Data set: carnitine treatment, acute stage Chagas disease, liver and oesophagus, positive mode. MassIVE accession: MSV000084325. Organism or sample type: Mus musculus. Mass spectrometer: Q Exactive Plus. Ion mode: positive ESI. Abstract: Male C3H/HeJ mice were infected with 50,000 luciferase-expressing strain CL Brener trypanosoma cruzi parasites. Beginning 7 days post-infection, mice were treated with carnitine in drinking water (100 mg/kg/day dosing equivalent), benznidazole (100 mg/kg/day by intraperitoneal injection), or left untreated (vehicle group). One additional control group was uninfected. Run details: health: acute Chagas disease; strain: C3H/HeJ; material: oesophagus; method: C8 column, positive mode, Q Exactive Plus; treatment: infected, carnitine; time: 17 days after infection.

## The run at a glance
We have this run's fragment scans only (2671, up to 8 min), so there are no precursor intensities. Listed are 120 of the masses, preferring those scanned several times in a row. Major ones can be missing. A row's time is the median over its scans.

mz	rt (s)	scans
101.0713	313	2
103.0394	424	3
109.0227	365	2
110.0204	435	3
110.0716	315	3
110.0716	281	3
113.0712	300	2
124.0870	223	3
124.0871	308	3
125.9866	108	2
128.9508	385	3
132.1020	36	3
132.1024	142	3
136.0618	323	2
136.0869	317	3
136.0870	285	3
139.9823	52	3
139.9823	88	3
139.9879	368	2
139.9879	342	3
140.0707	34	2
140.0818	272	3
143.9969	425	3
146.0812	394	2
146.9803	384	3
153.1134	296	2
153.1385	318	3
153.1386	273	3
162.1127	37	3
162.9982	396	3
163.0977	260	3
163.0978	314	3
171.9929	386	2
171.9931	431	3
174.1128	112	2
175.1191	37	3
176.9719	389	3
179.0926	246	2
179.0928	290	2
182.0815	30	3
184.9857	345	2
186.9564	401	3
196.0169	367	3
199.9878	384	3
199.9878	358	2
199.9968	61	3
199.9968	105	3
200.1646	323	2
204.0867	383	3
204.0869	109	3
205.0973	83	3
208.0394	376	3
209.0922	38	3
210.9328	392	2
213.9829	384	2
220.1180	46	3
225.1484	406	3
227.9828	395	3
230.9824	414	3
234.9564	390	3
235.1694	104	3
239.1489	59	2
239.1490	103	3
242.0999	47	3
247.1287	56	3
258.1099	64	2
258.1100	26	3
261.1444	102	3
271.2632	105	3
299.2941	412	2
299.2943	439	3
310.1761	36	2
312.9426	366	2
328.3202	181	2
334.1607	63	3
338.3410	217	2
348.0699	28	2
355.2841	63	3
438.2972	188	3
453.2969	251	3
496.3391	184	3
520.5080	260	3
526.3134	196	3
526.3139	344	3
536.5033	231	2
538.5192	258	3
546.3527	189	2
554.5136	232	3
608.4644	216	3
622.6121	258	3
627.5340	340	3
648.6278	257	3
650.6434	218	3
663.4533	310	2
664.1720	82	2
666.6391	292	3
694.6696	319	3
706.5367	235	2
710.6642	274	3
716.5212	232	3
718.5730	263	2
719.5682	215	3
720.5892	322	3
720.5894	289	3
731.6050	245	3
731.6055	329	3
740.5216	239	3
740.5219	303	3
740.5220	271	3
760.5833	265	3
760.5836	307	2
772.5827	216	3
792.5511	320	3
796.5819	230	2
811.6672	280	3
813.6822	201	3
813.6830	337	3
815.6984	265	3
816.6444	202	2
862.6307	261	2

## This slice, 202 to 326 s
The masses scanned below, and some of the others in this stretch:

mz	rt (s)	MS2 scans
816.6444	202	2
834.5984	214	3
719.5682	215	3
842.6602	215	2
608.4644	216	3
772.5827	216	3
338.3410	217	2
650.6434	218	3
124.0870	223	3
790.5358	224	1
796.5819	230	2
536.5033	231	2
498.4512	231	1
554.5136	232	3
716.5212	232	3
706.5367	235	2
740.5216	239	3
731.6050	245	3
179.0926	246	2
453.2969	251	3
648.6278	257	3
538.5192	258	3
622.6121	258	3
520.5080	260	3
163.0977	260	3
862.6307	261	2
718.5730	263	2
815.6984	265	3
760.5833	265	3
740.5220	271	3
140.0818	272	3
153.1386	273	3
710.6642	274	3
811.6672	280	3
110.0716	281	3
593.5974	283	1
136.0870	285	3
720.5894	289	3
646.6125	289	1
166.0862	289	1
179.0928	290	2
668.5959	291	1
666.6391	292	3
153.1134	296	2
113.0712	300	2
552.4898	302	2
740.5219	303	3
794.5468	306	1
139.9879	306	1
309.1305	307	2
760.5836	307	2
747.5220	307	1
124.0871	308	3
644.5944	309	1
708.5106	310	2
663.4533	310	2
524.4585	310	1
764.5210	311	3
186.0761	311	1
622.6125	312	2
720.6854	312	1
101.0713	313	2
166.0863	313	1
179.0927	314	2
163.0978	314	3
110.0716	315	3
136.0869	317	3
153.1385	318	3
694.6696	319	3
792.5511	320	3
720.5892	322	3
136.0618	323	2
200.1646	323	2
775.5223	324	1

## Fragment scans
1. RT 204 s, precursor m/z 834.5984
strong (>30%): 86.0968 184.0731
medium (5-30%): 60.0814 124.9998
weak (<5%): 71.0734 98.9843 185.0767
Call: Level 3: PC 40:6 | C48H84NO8P | [M+H]+. Sum composition; the individual chains are not resolved.
Fragment ions: 184.0731 C5H15NO4P+ | 124.9998 C2H6O4P+ | 86.0968 C5H12N+ | 60.0814 C3H10N+

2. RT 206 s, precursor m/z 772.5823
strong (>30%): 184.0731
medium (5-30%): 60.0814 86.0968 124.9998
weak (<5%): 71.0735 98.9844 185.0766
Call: Ion formula C43H83NO8P+; adduct and structure open. Estimated probability 0.99. Class: Glycerophospholipids.
Fragment ions: 184.0731 C5H15NO4P+ | 124.9998 C2H6O4P+ | 86.0968 C5H12N+ | 60.0814 C3H10N+

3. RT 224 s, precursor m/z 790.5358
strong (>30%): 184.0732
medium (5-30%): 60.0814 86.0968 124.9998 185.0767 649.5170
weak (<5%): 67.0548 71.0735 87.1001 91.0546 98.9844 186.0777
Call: Ion formula probably C45H77NO8P+. Estimated probability 0.86. Class: Glycerophospholipids.
Fragment ions: 184.0732 C5H15NO4P+ | 124.9998 C2H6O4P+ | 86.0968 C5H12N+ | 60.0814 C3H10N+

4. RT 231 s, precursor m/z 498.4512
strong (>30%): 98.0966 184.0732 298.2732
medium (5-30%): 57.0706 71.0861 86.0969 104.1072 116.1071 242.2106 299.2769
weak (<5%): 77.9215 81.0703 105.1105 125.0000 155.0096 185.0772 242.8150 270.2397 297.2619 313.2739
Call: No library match. Formula: undetermined. Fragments with one fitting formula: 104.1072 C5H14NO+, 98.0966 C6H12N+, 86.0969 C5H12N+, 71.0861 C5H11+, 57.0706 C4H9+. Possible markers: 104.1072 (choline).

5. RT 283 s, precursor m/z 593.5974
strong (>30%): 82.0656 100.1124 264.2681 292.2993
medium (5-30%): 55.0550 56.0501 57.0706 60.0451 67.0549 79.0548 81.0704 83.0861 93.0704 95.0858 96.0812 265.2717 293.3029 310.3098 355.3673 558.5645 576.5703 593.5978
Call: Ion formula probably C38H77N2O2+. Estimated probability 0.52.
Fragment ions: 593.5978 C38H77N2O2+ precursor | 576.5703 C38H74NO2+ | 558.5645 C38H72NO+ | 355.3673 C22H47N2O+ | 310.3098 C20H40NO+ | 292.2993 C20H38N+ | 264.2681 C18H34N+ | 100.1124 C6H14N+ | 96.0812 C6H10N+ | 95.0858 C7H11+ | 93.0704 C7H9+ | 83.0861 C6H11+ | 82.0656 C5H8N+ | 81.0704 C6H9+ | 79.0548 C6H7+ | 67.0549 C5H7+ | 60.0451 C2H6NO+ | 57.0706 C4H9+ | 56.0501 C3H6N+ | 55.0550 C4H7+

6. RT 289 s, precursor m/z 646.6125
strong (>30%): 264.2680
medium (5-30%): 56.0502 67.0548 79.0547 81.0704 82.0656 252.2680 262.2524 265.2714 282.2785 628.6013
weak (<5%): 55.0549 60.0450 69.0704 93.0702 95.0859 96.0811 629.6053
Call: ceramide; Cer 18:1;O2/24:2; C42H79NO3; [M+H]+.
Fragment ions: 628.6013 C42H78NO2+ | 282.2785 C18H36NO+ | 264.2680 C18H34N+ | 262.2524 C18H32N+ | 252.2680 C17H34N+ | 96.0811 C6H10N+ | 95.0859 C7H11+ | 93.0702 C7H9+ | 82.0656 C5H8N+ | 81.0704 C6H9+ | 79.0547 C6H7+ | 67.0548 C5H7+ | 56.0502 C3H6N+

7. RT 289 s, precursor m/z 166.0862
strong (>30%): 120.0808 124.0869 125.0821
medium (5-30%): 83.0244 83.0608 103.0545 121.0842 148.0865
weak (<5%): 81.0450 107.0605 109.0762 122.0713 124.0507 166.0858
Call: [M+H]+ of C9H11NO2, probably Phenylalanine, NC(Cc1ccccc1)C(=O)O. Estimated probability 0.87. Class: Carboxylic acids and derivatives.
Chance of each structure for C9H11NO2 [M+H]+: Phenylalanine, NC(Cc1ccccc1)C(=O)O: 87% | other: 13%
Fragment ions: 166.0858 C9H12NO2+ precursor | 120.0808 C8H10N+ phenylalanine immonium | 103.0545 C8H7+

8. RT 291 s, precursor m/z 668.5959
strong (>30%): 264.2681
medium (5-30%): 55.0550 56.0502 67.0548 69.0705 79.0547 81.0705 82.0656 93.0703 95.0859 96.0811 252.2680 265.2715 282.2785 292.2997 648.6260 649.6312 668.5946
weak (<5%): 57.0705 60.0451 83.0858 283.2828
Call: Elutes with scan 6, and the two masses fit one molecule, C42H79NO3, as [M+H]+ there and [M+Na]+ here. A weak lead: Cer 42:3;O2, C42H79NO3, [M+Na]+. A better scan would help confirm this. Estimated probability 0.61.
Fragment ions: 668.5946 C42H79NNaO3+ precursor | 292.2997 C20H38N+ | 282.2785 C18H36NO+ | 252.2680 C17H34N+ | 96.0811 C6H10N+ | 95.0859 C7H11+ | 93.0703 C7H9+ | 82.0656 C5H8N+ | 81.0705 C6H9+ | 79.0547 C6H7+ | 69.0705 C5H9+ | 67.0548 C5H7+ | 60.0451 C2H6NO+ | 56.0502 C3H6N+ | 55.0550 C4H7+

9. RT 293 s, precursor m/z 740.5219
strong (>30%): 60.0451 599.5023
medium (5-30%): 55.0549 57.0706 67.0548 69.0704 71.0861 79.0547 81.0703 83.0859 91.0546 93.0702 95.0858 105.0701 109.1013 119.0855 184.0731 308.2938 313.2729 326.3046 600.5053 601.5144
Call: Ion formula probably C41H75NO8P+. Estimated probability 0.86. Class: Glycerophospholipids.
Fragment ions: 599.5023 C39H67O4+ | 326.3046 C20H40NO2+ | 313.2729 C19H37O3+ | 184.0731 C5H15NO4P+ | 119.0855 C9H11+ | 109.1013 C8H13+ | 105.0701 C8H9+ | 95.0858 C7H11+ | 93.0702 C7H9+ | 91.0546 C7H7+ | 83.0859 C6H11+ | 81.0703 C6H9+ | 79.0547 C6H7+ | 71.0861 C5H11+ | 69.0704 C5H9+ | 67.0548 C5H7+ | 60.0451 C2H6NO+ | 57.0706 C4H9+ | 55.0549 C4H7+

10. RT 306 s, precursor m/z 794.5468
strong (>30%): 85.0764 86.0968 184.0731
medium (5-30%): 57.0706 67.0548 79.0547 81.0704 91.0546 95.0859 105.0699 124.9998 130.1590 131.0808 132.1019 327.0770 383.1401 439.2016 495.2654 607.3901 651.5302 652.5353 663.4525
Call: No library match. Formula: undetermined. Fragments with one fitting formula: 130.1590 C8H20N+, 105.0699 C8H9+, 95.0859 C7H11+, 91.0546 C7H7+, 86.0968 C5H12N+, 85.0764 C4H9N2+, 81.0704 C6H9+, 79.0547 C6H7+, 67.0548 C5H7+, 57.0706 C4H9+.

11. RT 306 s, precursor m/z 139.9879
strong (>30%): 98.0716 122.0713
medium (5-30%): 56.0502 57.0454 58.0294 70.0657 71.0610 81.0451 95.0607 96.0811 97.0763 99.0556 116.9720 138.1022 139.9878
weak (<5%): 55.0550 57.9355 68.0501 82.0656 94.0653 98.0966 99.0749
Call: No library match. Formula: undetermined.

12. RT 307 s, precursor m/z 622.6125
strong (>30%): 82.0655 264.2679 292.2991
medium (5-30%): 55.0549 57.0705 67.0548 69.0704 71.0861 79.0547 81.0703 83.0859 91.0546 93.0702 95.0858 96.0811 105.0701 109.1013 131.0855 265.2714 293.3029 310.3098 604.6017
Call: ceramide; Cer 40:1;O2; C40H79NO3; [M+H]+.
Fragment ions: 604.6017 C40H78NO2+ | 310.3098 C20H40NO+ | 292.2991 C20H38N+ | 264.2679 C18H34N+ | 131.0855 C10H11+ | 109.1013 C8H13+ | 105.0701 C8H9+ | 96.0811 C6H10N+ | 95.0858 C7H11+ | 93.0702 C7H9+ | 91.0546 C7H7+ | 83.0859 C6H11+ | 82.0655 C5H8N+ | 81.0703 C6H9+ | 79.0547 C6H7+ | 71.0861 C5H11+ | 69.0704 C5H9+ | 67.0548 C5H7+ | 57.0705 C4H9+ | 55.0549 C4H7+

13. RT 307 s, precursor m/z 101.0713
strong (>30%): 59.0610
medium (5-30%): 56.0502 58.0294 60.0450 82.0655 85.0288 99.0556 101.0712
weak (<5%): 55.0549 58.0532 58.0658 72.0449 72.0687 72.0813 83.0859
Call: Ion C4H9N2O+, likely [M+H]+ of C4H8N2O; structure open. Estimated probability 0.81.
Fragment ions: 101.0712 C4H9N2O+ precursor | 60.0450 C2H6NO+ | 59.0610 C2H7N2+ | 58.0658 C3H8N+ | 58.0294 C2H4NO+ | 56.0502 C3H6N+

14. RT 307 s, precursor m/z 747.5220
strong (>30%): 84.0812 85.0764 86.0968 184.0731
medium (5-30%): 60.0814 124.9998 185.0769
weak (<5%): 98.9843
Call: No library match. Formula: undetermined. Fragments with one fitting formula: 86.0968 C5H12N+, 85.0764 C4H9N2+, 84.0812 C5H10N+, 60.0814 C3H10N+. Possible markers: 84.0812 (lysine or pipecolate immonium).

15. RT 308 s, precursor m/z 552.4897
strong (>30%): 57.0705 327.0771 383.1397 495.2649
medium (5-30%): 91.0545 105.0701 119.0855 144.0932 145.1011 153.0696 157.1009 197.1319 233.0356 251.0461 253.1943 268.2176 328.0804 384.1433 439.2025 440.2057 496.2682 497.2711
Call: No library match. Formula: undetermined. Fragments with one fitting formula: 157.1009 C12H13+, 145.1011 C11H13+, 119.0855 C9H11+, 105.0701 C8H9+, 91.0545 C7H7+, 57.0705 C4H9+.

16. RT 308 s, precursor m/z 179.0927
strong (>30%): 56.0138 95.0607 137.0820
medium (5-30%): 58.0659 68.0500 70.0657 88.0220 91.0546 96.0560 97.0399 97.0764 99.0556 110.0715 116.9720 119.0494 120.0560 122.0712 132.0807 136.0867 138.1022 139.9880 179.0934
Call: Ion formula probably C8H11N4O+. Estimated probability 0.57.
Chance of each structure for C8H10N4O [M+H]+: 5-methyl-3-[(5-methylpyrazol-1-yl)methyl]-1,2,4-oxadiazole, Cc1nc(Cn2nccc2C)no1: 8% | 5-methyl-3-[(4-methylpyrazol-1-yl)methyl]-1,2,4-oxadiazole, Cc1cnn(Cc2noc(C)n2)c1: 6% | 5-methyl-3-[(3-methylpyrazol-1-yl)methyl]-1,2,4-oxadiazole, Cc1ccn(Cc2noc(C)n2)n1: 6% | other: 80%
Fragment ions: 179.0934 C8H11N4O+ precursor | 137.0820 C6H9N4+ | 136.0867 C7H10N3+ | 122.0712 C6H8N3+ | 120.0560 C6H6N3+ | 110.0715 C5H8N3+ | 99.0556 C4H7N2O+ | 97.0764 C5H9N2+ | 97.0399 C4H5N2O+ | 96.0560 C4H6N3+ | 95.0607 C5H7N2+ | 70.0657 C4H8N+ | 68.0500 C4H6N+ | 58.0659 C3H8N+ | 56.0138 C2H2NO+

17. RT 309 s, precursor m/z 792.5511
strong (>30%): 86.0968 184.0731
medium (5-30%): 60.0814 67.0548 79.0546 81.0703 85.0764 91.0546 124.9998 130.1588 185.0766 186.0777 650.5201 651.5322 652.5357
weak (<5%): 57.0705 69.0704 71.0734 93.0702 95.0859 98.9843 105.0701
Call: Ion formula probably C45H79NO8P+. Estimated probability 0.85. Class: Glycerophospholipids.
Fragment ions: 184.0731 C5H15NO4P+ | 130.1588 C8H20N+ | 124.9998 C2H6O4P+ | 98.9843 H4O4P+ | 95.0859 C7H11+ | 91.0546 C7H7+ | 86.0968 C5H12N+ | 81.0703 C6H9+ | 79.0546 C6H7+ | 67.0548 C5H7+ | 60.0814 C3H10N+ | 57.0705 C4H9+

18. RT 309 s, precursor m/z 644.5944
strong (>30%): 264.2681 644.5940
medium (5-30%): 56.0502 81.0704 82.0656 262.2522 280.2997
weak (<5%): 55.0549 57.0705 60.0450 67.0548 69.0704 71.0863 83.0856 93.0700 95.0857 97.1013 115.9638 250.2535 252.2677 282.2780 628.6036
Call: Comes out with scan 12, and the two masses fit one molecule, C40H79NO3, as [M+H]+ there and [M+Na]+ here. A weak lead: Cer 40:1;O2, C40H79NO3, [M+Na]+. Estimated probability 0.55.
Fragment ions: 644.5940 C40H79NNaO3+ precursor | 280.2997 C19H38N+ | 250.2535 C17H32N+ | 95.0857 C7H11+ | 93.0700 C7H9+ | 82.0656 C5H8N+ | 81.0704 C6H9+ | 71.0863 C5H11+ | 69.0704 C5H9+ | 67.0548 C5H7+ | 60.0450 C2H6NO+ | 57.0705 C4H9+ | 56.0502 C3H6N+ | 55.0549 C4H7+

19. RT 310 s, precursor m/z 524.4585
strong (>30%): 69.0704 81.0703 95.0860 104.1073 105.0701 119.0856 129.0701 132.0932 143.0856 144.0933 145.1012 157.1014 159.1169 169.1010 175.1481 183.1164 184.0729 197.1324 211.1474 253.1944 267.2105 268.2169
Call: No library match. Formula: undetermined. Fragments with one fitting formula: 169.1010 C13H13+, 159.1169 C12H15+, 157.1014 C12H13+, 145.1012 C11H13+, 143.0856 C11H11+, 129.0701 C10H9+, 119.0856 C9H11+, 105.0701 C8H9+, 104.1073 C5H14NO+, 95.0860 C7H11+, 81.0703 C6H9+, 69.0704 C5H9+. Possible markers: 104.1073 (choline).

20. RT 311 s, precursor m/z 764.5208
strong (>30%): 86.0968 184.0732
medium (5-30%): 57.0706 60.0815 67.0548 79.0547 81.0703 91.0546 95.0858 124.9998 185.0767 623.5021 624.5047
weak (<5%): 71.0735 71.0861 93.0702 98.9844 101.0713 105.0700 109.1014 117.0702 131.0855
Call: Ion formula probably C43H75NO8P+. Estimated probability 0.76. Class: Glycerophospholipids.
Fragment ions: 184.0732 C5H15NO4P+ | 124.9998 C2H6O4P+ | 105.0700 C8H9+ | 98.9844 H4O4P+ | 95.0858 C7H11+ | 93.0702 C7H9+ | 91.0546 C7H7+ | 86.0968 C5H12N+ | 81.0703 C6H9+ | 79.0547 C6H7+ | 71.0861 C5H11+ | 67.0548 C5H7+ | 60.0815 C3H10N+ | 57.0706 C4H9+

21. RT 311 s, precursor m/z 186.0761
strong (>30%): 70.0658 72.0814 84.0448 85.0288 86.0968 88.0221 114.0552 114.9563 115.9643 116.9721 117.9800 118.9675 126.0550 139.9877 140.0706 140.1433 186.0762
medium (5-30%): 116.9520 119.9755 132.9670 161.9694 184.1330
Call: Ion formula probably C8H12NO4+. Another ion of the same compound would help confirm this.

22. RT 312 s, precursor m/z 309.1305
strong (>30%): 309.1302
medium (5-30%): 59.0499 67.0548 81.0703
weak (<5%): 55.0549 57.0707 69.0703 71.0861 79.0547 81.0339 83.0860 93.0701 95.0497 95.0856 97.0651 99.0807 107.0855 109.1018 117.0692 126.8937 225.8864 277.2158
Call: Ion formula probably C14H22NaO6+. A better scan would help confirm this. Estimated probability 0.72.
Fragment ions: 309.1302 C14H22NaO6+ precursor | 117.0692 C9H9+ | 109.1018 C8H13+ | 107.0855 C8H11+ | 99.0807 C6H11O+ | 97.0651 C6H9O+ | 95.0856 C7H11+ | 95.0497 C6H7O+ | 93.0701 C7H9+ | 83.0860 C6H11+ | 81.0703 C6H9+ | 81.0339 C5H5O+ | 79.0547 C6H7+ | 71.0861 C5H11+ | 69.0703 C5H9+ | 67.0548 C5H7+ | 59.0499 C3H7O+ | 57.0707 C4H9+ | 55.0549 C4H7+

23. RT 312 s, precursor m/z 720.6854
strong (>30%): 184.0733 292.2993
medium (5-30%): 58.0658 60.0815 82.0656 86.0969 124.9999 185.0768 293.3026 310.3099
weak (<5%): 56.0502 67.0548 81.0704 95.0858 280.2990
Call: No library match. Formula: undetermined. Fragments with one fitting formula: 86.0969 C5H12N+, 82.0656 C5H8N+, 60.0815 C3H10N+, 58.0658 C3H8N+.

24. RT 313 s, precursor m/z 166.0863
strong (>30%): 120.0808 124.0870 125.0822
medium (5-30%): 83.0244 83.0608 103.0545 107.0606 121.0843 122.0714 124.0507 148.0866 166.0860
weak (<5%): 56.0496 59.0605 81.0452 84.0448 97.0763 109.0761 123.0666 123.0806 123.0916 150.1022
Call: [M+H]+ of C9H11NO2, probably Phenylalanine, NC(Cc1ccccc1)C(=O)O.

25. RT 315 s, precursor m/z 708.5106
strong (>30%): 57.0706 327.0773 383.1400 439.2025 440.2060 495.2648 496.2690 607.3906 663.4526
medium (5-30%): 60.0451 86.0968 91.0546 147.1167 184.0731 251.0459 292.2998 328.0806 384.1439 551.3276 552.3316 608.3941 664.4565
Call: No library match. Formula: undetermined. Losses from the precursor: C2H7N to 663.4526. Fragments with one fitting formula: 147.1167 C11H15+, 91.0546 C7H7+, 86.0968 C5H12N+, 60.0451 C2H6NO+, 57.0706 C4H9+.

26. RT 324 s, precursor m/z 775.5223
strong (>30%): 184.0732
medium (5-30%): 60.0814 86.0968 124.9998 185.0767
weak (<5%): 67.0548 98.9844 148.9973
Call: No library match. Formula: undetermined. Fragments with one fitting formula: 86.0968 C5H12N+, 60.0814 C3H10N+.

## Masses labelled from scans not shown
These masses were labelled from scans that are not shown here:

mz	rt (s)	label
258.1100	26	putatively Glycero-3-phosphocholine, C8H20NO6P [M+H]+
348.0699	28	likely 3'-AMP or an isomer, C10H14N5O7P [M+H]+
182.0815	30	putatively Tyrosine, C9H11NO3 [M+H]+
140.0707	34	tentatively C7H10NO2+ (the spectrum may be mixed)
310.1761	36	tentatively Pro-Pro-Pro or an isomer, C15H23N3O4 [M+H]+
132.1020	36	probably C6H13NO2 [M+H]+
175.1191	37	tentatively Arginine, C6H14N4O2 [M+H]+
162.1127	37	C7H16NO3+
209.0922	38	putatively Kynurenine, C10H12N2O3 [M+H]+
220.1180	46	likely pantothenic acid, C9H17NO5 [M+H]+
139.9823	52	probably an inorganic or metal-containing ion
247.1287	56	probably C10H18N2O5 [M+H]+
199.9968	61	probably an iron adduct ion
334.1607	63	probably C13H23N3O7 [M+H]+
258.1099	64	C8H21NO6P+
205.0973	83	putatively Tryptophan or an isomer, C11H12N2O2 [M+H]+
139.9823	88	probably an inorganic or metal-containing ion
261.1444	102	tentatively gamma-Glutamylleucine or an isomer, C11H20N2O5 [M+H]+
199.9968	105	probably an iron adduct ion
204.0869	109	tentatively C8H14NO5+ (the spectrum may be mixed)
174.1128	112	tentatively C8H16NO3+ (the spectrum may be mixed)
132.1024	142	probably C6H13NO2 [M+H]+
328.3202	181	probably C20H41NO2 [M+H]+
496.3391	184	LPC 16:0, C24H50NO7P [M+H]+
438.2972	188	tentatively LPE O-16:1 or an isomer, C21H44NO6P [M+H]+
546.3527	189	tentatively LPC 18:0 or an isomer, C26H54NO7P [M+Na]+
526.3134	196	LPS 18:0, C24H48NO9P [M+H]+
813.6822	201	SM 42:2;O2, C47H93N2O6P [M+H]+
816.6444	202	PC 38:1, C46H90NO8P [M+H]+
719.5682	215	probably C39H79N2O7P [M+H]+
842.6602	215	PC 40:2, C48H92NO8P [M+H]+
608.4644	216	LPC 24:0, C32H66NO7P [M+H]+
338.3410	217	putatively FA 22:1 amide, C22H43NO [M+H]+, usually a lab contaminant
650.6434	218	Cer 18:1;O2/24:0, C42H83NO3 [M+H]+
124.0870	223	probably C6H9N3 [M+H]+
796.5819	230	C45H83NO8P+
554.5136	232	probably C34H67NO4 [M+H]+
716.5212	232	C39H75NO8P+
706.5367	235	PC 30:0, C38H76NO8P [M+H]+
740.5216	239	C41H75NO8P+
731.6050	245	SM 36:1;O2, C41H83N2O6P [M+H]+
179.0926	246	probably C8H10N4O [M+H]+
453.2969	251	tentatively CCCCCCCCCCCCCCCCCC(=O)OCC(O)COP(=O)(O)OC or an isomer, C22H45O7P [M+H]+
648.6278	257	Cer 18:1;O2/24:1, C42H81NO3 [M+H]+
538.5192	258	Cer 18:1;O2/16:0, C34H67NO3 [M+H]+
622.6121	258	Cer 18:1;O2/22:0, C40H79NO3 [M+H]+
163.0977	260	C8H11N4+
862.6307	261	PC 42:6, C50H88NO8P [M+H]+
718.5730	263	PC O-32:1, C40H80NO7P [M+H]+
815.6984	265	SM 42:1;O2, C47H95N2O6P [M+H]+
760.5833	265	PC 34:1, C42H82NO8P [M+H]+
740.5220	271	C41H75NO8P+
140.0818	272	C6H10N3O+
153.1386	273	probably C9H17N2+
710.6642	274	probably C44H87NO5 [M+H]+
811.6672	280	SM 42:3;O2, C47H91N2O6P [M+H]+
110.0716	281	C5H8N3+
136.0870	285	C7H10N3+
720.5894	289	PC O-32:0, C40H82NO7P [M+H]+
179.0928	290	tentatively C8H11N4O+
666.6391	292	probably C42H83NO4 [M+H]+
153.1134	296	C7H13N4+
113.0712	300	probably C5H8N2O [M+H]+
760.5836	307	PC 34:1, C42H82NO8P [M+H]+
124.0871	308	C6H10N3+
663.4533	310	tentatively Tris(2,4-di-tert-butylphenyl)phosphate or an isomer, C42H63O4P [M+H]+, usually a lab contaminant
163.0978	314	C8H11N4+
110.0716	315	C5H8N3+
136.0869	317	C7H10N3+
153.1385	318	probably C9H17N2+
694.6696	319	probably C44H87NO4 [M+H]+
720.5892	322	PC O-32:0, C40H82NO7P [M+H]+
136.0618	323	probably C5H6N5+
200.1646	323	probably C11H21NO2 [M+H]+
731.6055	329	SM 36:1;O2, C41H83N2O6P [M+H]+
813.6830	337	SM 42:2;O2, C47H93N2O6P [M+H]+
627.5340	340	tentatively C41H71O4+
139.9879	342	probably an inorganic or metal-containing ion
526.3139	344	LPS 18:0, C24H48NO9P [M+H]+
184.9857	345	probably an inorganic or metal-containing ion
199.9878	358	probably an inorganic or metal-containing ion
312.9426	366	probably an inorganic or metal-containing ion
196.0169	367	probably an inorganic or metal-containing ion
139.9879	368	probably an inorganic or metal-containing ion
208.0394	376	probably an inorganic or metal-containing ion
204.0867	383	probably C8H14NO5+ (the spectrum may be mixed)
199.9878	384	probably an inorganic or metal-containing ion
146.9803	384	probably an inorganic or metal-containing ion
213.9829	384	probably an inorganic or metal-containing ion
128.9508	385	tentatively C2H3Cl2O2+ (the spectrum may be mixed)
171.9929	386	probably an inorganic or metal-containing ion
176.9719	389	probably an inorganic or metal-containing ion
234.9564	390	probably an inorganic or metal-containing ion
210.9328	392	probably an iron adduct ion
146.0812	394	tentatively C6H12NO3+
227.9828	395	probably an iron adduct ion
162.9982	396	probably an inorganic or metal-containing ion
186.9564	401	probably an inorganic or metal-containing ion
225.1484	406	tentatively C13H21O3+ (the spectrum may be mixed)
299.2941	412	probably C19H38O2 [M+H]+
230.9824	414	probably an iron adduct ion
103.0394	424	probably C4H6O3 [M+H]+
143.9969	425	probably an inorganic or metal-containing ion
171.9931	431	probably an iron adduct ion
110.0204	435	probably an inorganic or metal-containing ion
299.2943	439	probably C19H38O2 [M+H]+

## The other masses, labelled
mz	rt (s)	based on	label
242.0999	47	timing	probably [M+Na]+ of the molecule that gives 220.1180 (likely pantothenic acid)
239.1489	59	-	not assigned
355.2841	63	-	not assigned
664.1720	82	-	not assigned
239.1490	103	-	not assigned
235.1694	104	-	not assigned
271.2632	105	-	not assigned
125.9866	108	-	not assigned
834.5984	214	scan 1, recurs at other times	PC 40:6, C48H84NO8P [M+H]+ (perhaps background, or a peak's tail)
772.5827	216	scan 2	C43H83NO8P+
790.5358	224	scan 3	tentatively C45H77NO8P+
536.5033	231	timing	probably [M+H-H2O]+ of the molecule that gives 554.5136 (C34H67NO4)
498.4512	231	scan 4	not assigned
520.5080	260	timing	probably [M+H-H2O]+ of the molecule that gives 538.5192 (Cer 18:1;O2/16:0)
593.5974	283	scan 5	tentatively C38H77N2O2+
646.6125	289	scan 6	Cer 18:1;O2/24:2, C42H79NO3 [M+H]+
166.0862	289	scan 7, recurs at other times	likely Phenylalanine, C9H11NO2 [M+H]+ (perhaps background, or a peak's tail)
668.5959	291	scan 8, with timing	probably [M+Na]+ of the molecule that gives 646.6125 (Cer 18:1;O2/24:2)
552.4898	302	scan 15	not assigned
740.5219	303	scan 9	tentatively C41H75NO8P+
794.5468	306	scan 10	not assigned
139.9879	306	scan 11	not assigned
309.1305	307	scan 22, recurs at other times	tentatively C14H22NaO6+ (perhaps background, or a peak's tail)
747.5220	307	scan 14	not assigned
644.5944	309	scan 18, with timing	probably [M+Na]+ of the molecule that gives 622.6125 (Cer 40:1;O2)
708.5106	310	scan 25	not assigned
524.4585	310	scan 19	not assigned
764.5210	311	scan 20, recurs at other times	tentatively C43H75NO8P+ (perhaps background, or a peak's tail)
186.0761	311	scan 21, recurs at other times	tentatively C8H12NO4+ (perhaps background, or a peak's tail)
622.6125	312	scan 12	Cer 40:1;O2, C40H79NO3 [M+H]+
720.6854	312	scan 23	not assigned
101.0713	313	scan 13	probably C4H8N2O [M+H]+
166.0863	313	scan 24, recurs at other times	likely Phenylalanine, C9H11NO2 [M+H]+ (perhaps background, or a peak's tail)
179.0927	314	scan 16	tentatively C8H11N4O+
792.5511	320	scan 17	tentatively C45H79NO8P+
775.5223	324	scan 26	not assigned
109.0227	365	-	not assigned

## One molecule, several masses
- At 46 s, 2 masses probably come from one molecule, likely pantothenic acid (C9H17NO5): 220.1180 [M+H]+ and 242.0999 [M+Na]+.
- At 232 s, 2 masses probably come from one molecule, C34H67NO4: 554.5136 [M+H]+ and 536.5033 [M+H-H2O]+.
- At 258 s, 2 masses probably come from one molecule, Cer 18:1;O2/16:0 (C34H67NO3): 538.5192 [M+H]+ and 520.5080 [M+H-H2O]+.
- At 289 s, 2 masses probably come from one molecule, Cer 18:1;O2/24:2 (C42H79NO3): 646.6125 [M+H]+ and 668.5959 [M+Na]+.
- At 312 s, 2 masses probably come from one molecule, Cer 40:1;O2 (C40H79NO3): 622.6125 [M+H]+ and 644.5944 [M+Na]+.